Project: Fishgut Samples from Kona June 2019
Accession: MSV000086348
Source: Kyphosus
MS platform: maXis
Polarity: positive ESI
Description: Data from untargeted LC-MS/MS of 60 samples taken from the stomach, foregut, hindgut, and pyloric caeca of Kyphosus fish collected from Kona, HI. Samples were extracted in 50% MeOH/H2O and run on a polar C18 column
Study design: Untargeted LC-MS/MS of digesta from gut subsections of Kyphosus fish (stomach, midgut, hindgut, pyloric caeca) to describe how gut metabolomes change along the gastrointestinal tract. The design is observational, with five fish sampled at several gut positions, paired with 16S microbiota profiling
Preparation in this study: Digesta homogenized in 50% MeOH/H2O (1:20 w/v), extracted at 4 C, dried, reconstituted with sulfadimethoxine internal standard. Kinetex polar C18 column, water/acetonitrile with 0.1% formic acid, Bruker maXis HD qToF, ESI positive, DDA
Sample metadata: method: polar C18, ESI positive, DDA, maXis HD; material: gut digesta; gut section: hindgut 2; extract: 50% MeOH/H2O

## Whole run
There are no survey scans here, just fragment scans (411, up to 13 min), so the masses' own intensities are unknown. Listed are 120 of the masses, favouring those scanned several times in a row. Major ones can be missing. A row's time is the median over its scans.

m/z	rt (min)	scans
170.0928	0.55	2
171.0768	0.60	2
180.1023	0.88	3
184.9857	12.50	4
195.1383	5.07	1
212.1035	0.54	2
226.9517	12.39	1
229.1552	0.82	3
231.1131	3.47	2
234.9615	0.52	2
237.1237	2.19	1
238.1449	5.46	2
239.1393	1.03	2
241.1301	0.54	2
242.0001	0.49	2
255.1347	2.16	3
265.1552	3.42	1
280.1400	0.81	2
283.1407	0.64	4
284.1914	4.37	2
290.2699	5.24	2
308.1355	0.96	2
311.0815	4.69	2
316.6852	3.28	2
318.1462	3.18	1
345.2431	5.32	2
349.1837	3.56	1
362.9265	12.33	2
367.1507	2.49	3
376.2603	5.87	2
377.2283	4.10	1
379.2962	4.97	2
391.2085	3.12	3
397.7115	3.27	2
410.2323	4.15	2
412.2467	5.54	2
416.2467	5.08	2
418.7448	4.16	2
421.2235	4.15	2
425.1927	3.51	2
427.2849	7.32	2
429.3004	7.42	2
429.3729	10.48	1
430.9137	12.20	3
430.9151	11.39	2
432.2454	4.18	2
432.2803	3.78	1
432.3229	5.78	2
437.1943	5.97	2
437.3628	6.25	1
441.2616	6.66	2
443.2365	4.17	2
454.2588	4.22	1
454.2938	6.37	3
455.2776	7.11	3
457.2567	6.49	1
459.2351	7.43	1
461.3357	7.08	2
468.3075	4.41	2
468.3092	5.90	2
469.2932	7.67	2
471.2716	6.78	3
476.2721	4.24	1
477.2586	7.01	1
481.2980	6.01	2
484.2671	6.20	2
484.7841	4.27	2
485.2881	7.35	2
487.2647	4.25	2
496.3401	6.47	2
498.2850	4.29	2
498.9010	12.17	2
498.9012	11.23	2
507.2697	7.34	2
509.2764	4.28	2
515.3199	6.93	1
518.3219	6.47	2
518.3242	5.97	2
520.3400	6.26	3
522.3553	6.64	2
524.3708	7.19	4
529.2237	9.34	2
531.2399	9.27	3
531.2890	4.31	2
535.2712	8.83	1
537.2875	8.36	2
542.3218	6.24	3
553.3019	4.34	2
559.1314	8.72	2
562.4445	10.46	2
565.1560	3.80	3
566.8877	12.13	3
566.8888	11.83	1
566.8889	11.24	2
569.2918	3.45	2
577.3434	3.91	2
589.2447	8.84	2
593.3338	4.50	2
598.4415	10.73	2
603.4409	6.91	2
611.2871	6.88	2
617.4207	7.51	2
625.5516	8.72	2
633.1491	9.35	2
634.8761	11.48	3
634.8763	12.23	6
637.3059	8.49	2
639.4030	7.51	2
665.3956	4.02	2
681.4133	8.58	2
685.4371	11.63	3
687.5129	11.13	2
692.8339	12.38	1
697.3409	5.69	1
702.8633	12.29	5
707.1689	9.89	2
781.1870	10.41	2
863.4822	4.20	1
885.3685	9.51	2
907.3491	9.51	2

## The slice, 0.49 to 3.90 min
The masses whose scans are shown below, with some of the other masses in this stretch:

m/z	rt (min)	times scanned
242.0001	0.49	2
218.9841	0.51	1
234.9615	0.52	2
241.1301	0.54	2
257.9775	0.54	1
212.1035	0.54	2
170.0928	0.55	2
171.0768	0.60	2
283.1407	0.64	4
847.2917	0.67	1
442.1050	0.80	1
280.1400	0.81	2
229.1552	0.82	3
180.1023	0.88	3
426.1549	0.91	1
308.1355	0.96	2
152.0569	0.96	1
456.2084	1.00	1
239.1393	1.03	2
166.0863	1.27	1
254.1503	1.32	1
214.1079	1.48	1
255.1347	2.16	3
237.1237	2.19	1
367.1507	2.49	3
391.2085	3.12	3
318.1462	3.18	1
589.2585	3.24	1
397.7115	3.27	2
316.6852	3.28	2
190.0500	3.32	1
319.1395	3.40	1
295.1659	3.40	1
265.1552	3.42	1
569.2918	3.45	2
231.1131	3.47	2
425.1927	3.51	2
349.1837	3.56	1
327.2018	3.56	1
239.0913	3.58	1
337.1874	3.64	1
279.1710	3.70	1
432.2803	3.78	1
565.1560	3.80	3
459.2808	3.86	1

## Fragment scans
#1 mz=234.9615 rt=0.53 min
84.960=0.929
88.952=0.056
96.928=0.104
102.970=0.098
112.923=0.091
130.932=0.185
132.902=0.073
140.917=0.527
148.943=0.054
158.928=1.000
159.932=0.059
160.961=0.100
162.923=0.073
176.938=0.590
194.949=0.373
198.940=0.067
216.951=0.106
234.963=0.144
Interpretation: Reads as inorganic or metal-containing ion.

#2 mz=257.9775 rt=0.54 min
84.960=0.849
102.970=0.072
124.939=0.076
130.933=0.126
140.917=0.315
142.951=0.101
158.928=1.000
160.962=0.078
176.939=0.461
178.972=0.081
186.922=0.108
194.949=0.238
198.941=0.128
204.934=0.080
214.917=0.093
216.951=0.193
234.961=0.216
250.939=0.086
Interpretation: Reads as inorganic or metal-containing ion.

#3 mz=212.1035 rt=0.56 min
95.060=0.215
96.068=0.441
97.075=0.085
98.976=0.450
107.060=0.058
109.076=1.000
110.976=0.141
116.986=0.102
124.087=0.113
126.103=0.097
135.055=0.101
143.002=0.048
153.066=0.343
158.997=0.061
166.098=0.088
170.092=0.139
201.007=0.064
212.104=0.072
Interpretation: Likely N-Acetyl-3-methylhistidine, CC(=O)NC(Cc1cncn1C)C(=O)O (C9H13N3O3, [M+H]+). Class: Carboxylic acids and derivatives.
Peaks: 212.104 precursor; 170.092 C7H12N3O2+ loss of C2H2O; 166.098 C8H12N3O+ loss of CH2O2; 153.066 C7H9N2O2+ (*C(Cc1cncn1C)C(=O)O); 135.055 C7H7N2O+ loss of C2H7NO2; 126.103 C6H12N3+ loss of C3H2O3; 124.087 C6H10N3+ loss of C3H4O3; 109.076 C6H9N2+ loss of C3H5NO3; 107.060 C6H7N2+ loss of C3H7NO3; 97.075 C5H9N2+ (*Cc1cncn1C); 95.060 C5H7N2+ (*Cc1cncn1C)
Ranked candidates for C9H13N3O3 [M+H]+: N-Acetyl-3-methylhistidine, CC(=O)NC(Cc1cncn1C)C(=O)O (0.71); other (0.29)

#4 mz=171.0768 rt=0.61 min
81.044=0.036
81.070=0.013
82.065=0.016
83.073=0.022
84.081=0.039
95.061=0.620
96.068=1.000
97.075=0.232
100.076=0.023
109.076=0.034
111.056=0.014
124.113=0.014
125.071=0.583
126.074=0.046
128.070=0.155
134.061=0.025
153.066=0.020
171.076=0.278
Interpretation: Tentatively 1-methyl-5-imidazolelactic acid, Cn1cncc1CC(O)C(=O)O (C7H10N2O3, [M+H]+). Class: Azoles.
Peaks: 171.076 precursor; 128.070 C6H10NO2+ loss of HNCO; 125.071 C6H9N2O+ loss of CH2O2; 97.075 C5H9N2+ loss of C2H2O3; 95.061 C5H7N2+ loss of C2H4O3
Ranked candidates for C7H10N2O3 [M+H]+: 1-methyl-5-imidazolelactic acid, Cn1cncc1CC(O)C(=O)O (0.62); 2-hydroxy-3-(1-methylimidazol-4-yl)propanoic acid, Cn1cnc(CC(O)C(=O)O)c1 (0.07); other (0.31)

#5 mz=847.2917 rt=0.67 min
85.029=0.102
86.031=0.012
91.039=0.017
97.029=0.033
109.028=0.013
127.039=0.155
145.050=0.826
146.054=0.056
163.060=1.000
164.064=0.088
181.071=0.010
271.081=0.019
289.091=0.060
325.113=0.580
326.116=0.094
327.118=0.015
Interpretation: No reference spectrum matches. No formula scored well. Small ions: 127.039 C6H7O3+, 85.029 C4H5O2+.

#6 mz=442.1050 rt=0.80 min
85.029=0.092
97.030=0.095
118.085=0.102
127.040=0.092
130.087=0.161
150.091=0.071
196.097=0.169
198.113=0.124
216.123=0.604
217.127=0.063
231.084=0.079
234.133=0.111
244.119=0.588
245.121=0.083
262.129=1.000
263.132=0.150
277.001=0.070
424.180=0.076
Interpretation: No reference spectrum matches. No formula scored well. Small ions: 130.087 C6H12NO2+, 127.040 C6H7O3+, 85.029 C4H5O2+.

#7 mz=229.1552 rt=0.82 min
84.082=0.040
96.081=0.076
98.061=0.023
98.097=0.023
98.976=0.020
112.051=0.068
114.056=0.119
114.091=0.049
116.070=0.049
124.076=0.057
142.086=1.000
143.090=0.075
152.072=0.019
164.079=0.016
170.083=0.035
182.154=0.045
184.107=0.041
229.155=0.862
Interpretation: Tentatively Tmap, CC(C(=O)N1CCCC1C(=O)[O-])[N+](C)(C)C (C11H21N2O3, [M]+).
Peaks: 229.155 precursor; 142.086 C7H12NO2+ loss of C4H9NO; 124.076 C7H10NO+ loss of C4H11NO2; 116.070 C5H10NO2+ loss of C6H11NO; 114.091 C6H12NO+ loss of C5H9NO2; 114.056 C5H8NO2+ loss of C6H13NO; 96.081 C6H10N+ loss of C5H11NO3
Ranked candidates: Tmap, CC(C(=O)N1CCCC1C(=O)[O-])[N+](C)(C)C as [M]+ (0.68); C[N+](C)(C)CCC(=O)N1CCCC1C(=O)O as [M]+ (in silico) (0.03); other (0.29)

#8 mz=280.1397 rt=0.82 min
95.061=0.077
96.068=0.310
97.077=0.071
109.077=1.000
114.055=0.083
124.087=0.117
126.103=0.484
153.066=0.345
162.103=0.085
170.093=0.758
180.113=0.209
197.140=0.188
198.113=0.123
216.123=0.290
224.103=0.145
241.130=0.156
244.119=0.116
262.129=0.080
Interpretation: Ion formula C11H22NO7+; adduct and structure open. This scan alone may not settle the call.

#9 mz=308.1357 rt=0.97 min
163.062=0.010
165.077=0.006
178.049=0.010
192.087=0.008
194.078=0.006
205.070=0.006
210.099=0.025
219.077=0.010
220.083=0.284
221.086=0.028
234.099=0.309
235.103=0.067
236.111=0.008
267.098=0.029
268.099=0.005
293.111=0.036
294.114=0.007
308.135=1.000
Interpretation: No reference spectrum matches. No formula scored well.

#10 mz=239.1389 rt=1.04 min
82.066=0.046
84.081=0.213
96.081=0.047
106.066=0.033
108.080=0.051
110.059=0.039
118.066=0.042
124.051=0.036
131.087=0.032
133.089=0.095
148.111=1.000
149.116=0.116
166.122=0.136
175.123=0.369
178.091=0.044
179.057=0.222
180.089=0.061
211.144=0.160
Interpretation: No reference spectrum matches. No formula scored well. Neutral losses: CO to 211.144, CH2O2 + H2O to 175.123. Small ions: 84.081 C5H10N+. Often a marker: 84.081 (lysine or pipecolate immonium); isomers are possible.

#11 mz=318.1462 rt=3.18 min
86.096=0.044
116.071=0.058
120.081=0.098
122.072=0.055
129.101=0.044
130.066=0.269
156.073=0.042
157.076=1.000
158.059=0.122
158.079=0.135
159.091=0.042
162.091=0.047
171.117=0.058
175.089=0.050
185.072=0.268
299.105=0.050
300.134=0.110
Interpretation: Tentative composition C16H20N3O4+.
Peaks: 300.134 C16H18N3O3+ loss of H2O; 185.072 C11H9N2O+ loss of C5H11NO3; 171.117 C13H15+ loss of C3H5N3O4; 159.091 C10H11N2+ loss of C6H9NO4; 158.059 C10H8NO+ loss of C6H12N2O3; 157.076 C10H9N2+ loss of C6H11NO4; 130.066 C9H8N+ loss of C7H12N2O4; 122.072 C6H8N3+ loss of C10H12O4; 120.081 C8H10N+ loss of C8H10N2O4; 116.071 C5H10NO2+; 86.096 C5H12N+
Ranked candidates for C16H19N3O4 [M+H]+: Polanrazine F, CC(C)C1(O)N=C(O)C(O)(Cc2c[nH]c3ccccc23)N=C1O (0.10); CC(CO)C1NC(=O)C2CC3(O)c4ccccc4NC3N2C1=O (in silico) (0.05); other (0.85)

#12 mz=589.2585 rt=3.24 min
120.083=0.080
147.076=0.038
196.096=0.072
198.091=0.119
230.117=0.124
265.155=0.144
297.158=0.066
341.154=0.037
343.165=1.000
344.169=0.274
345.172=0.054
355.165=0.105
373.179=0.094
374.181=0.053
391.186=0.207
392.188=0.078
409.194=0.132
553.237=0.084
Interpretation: Tentative composition C26H41N2O13+.

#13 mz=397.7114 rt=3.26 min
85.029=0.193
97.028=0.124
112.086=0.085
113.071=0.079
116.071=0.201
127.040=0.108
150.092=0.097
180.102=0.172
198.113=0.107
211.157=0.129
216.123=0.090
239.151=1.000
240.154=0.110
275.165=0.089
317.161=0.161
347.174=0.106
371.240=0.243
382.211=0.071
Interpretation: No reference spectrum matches. No formula scored well. Small ions: 150.092 C9H12NO+, 116.071 C5H10NO2+, 113.071 C5H9N2O+, 85.029 C4H5O2+.

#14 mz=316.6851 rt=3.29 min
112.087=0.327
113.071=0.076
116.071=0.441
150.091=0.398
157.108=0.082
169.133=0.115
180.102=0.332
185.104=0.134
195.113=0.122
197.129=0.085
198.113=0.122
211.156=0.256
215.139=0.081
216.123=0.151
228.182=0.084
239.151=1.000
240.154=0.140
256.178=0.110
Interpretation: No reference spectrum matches. No formula scored well. Small ions: 116.071 C5H10NO2+, 113.071 C5H9N2O+, 112.087 C5H10N3+.

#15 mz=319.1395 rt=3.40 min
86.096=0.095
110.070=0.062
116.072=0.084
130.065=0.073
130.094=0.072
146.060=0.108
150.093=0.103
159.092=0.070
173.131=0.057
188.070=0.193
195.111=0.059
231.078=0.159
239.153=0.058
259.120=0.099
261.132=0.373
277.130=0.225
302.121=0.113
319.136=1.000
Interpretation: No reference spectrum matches. No formula scored well. Neutral losses: C2H2O to 277.130. Small ions: 159.092 C10H11N2+, 130.065 C9H8N+, 86.096 C5H12N+. Often a marker: 159.092 (tryptophan immonium), 130.065 (indole methylene), 86.096 (leucine or isoleucine immonium); isomers are possible.

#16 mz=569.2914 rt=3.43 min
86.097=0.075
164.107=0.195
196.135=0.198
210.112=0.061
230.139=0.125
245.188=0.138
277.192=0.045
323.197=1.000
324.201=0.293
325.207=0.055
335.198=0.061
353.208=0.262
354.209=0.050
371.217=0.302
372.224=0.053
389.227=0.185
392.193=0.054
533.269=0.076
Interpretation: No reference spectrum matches. No formula scored well. Neutral losses: C6H12O6 to 389.227. Small ions: 164.107 C10H14NO+, 86.097 C5H12N+.

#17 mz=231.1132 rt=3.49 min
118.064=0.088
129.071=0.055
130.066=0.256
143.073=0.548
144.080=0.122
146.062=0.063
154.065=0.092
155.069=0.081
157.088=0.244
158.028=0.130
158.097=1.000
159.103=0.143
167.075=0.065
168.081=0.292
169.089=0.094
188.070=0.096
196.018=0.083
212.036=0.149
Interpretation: Likely Tetrahydroharman-3-carboxylic acid, CC1NC(C(=O)O)Cc2c1[nH]c1ccccc21 (C13H14N2O2, [M+H]+). Class: Harmala alkaloids.
Peaks: 168.081 C12H10N+ loss of CH5NO2; 158.097 C11H12N+ loss of C2H3NO2; 157.088 C11H11N+•; 154.065 C11H8N+ loss of C2H7NO2; 144.080 C10H10N+ loss of C3H5NO2; 143.073 C10H9N+•; 130.066 C9H8N+ indolylmethyl (quinolinium); 129.071 C10H9+ loss of C3H6N2O2
Ranked candidates for C13H14N2O2 [M+H]+: Tetrahydroharman-3-carboxylic acid, CC1NC(C(=O)O)Cc2c1[nH]c1ccccc21 (0.72); CC1c2c([nH]c3ccccc23)CNC1C(=O)O (0.04); other (0.24)

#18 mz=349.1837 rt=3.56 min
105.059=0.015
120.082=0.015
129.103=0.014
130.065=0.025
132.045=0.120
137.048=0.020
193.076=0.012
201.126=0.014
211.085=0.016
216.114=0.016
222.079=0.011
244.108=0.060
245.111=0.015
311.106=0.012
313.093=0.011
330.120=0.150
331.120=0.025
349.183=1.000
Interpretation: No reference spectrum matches. No formula scored well. Small ions: 130.065 C9H8N+. Often a marker: 130.065 (indole methylene); isomers are possible.

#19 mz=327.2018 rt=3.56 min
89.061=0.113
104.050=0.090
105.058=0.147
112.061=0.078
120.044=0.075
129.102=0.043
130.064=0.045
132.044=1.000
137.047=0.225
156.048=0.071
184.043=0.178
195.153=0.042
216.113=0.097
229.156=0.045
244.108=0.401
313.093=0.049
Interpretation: Tentative composition C14H31O8+. Some main peaks are unassigned, so the spectrum may be mixed.

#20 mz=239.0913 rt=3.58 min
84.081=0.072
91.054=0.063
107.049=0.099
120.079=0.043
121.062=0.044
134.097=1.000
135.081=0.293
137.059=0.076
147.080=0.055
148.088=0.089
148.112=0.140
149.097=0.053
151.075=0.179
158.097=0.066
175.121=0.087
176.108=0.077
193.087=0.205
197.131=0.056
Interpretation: Tentative composition C12H15O5+. Some main peaks are unassigned, so the spectrum may be mixed.

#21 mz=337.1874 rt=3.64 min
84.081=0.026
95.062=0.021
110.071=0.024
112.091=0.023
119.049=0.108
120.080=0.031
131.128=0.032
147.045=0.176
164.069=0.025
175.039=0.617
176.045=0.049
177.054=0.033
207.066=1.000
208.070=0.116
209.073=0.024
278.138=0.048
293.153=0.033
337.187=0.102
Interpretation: Tentatively Sinapoylagmatine, COc1cc(C=CC(=O)NCCCCN=C(N)N)cc(OC)c1O (C16H24N4O4, [M+H]+). Class: Cinnamic acids and derivatives.
Peaks: 337.187 precursor; 207.066 C11H11O4+ loss of C5H14N4; 175.039 C10H7O3+ loss of C6H18N4O; 147.045 C9H7O2+ loss of C7H18N4O2; 119.049 C8H7O+
Ranked candidates for C16H24N4O4 [M+H]+: Sinapoylagmatine, COc1cc(C=CC(=O)NCCCCN=C(N)N)cc(OC)c1O (0.65); other (0.35)

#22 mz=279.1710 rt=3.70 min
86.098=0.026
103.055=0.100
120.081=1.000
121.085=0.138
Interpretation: Tentatively 2-[[(2S)-2-amino-3-phenylpropanoyl]amino]hexanoic acid, CCCCC(NC(=O)C(N)Cc1ccccc1)C(=O)O or a related isomer (C15H22N2O3, [M+H]+). Class: Carboxylic acids and derivatives.
Peaks: 120.081 C8H10N+ loss of C7H13NO3; 103.055 C8H7+ loss of C7H16N2O3

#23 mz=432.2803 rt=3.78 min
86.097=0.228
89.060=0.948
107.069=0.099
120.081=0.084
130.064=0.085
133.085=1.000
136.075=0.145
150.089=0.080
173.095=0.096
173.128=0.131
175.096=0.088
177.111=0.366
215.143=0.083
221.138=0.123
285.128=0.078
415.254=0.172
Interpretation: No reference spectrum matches. No formula scored well. Neutral losses: NH3 to 415.254. Small ions: 120.081 C8H10N+, 89.060 C4H9O2+, 86.097 C5H12N+. Often a marker: 89.060 (polyethylene glycol unit), 86.097 (leucine or isoleucine immonium); isomers are possible.

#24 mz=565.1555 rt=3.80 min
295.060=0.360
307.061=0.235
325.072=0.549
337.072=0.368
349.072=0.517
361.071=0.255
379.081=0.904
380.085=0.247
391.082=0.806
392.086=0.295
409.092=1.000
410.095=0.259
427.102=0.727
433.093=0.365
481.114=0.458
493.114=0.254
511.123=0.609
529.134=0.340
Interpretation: Ion formula C26H29O14+; adduct and structure open. Class: Flavonoids.
Peaks: 529.134 C26H25O12+ loss of 2 H2O; 511.123 C26H23O11+ loss of 3 H2O; 493.114 C26H21O10+; 481.114 C25H21O10+; 433.093 C24H17O8+; 427.102 C22H19O9+ loss of C4H10O5; 337.072 C19H13O6+; 325.072 C18H13O6+; 307.061 C18H11O5+; 295.060 C17H11O5+

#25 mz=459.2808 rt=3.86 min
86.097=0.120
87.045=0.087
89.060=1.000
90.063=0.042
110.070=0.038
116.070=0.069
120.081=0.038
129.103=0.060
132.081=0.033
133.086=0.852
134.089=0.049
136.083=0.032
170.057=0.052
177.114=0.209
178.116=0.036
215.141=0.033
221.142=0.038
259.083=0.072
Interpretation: Tentative composition C21H39N4O7+. This scan alone may not settle the call.
Peaks: 177.114 C9H13N4+; 170.057 C6H8N3O3+; 133.086 C6H13O3+; 129.103 C6H13N2O+; 116.070 C5H10NO2+; 89.060 C4H9O2+; 87.045 C4H7O2+; 86.097 C5H12N+

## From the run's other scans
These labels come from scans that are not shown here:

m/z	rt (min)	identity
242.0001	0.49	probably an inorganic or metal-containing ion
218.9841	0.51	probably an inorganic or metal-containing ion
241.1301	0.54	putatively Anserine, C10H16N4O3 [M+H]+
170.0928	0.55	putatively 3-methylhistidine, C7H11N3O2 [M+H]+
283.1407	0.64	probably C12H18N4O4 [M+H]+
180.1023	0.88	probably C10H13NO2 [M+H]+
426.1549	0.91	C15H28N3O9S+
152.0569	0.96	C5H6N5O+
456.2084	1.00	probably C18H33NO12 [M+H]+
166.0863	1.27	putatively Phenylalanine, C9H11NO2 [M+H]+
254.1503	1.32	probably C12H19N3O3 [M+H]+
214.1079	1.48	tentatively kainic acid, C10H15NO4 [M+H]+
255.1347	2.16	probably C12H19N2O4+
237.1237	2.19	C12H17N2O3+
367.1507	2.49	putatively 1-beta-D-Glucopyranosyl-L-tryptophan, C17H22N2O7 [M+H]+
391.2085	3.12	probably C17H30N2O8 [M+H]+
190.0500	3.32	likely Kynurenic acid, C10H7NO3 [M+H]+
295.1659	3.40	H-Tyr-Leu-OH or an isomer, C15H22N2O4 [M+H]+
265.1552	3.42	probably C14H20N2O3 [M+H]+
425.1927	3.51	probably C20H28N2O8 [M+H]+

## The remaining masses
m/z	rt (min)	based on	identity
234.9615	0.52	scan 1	probably an inorganic or metal-containing ion
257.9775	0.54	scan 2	probably an inorganic or metal-containing ion
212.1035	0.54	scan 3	likely N-Acetyl-3-methylhistidine, C9H13N3O3 [M+H]+
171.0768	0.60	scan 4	tentatively 1-methyl-5-imidazolelactic acid, C7H10N2O3 [M+H]+
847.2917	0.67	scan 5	unknown
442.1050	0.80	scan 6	unknown
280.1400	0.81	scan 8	probably C11H22NO7+
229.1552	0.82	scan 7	tentatively Tmap, C11H21N2O3 [M]+
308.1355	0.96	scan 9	unknown
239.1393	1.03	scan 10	unknown
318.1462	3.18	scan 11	tentatively C16H20N3O4+
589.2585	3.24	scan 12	tentatively C26H41N2O13+
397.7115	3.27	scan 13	unknown
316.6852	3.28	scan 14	unknown
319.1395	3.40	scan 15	unknown
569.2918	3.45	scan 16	unknown
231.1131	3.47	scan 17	likely Tetrahydroharman-3-carboxylic acid, C13H14N2O2 [M+H]+
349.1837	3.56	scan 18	unknown
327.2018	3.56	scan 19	tentatively C14H31O8+ (the spectrum may be mixed)
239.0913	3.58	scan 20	tentatively C12H15O5+ (the spectrum may be mixed)
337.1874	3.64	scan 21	tentatively Sinapoylagmatine, C16H24N4O4 [M+H]+
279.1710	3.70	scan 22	tentatively 2-[[(2S)-2-amino-3-phenylpropanoyl]amino]hexanoic acid or an isomer, C15H22N2O3 [M+H]+
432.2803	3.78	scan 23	unknown
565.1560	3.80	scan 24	C26H29O14+
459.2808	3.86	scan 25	tentatively C21H39N4O7+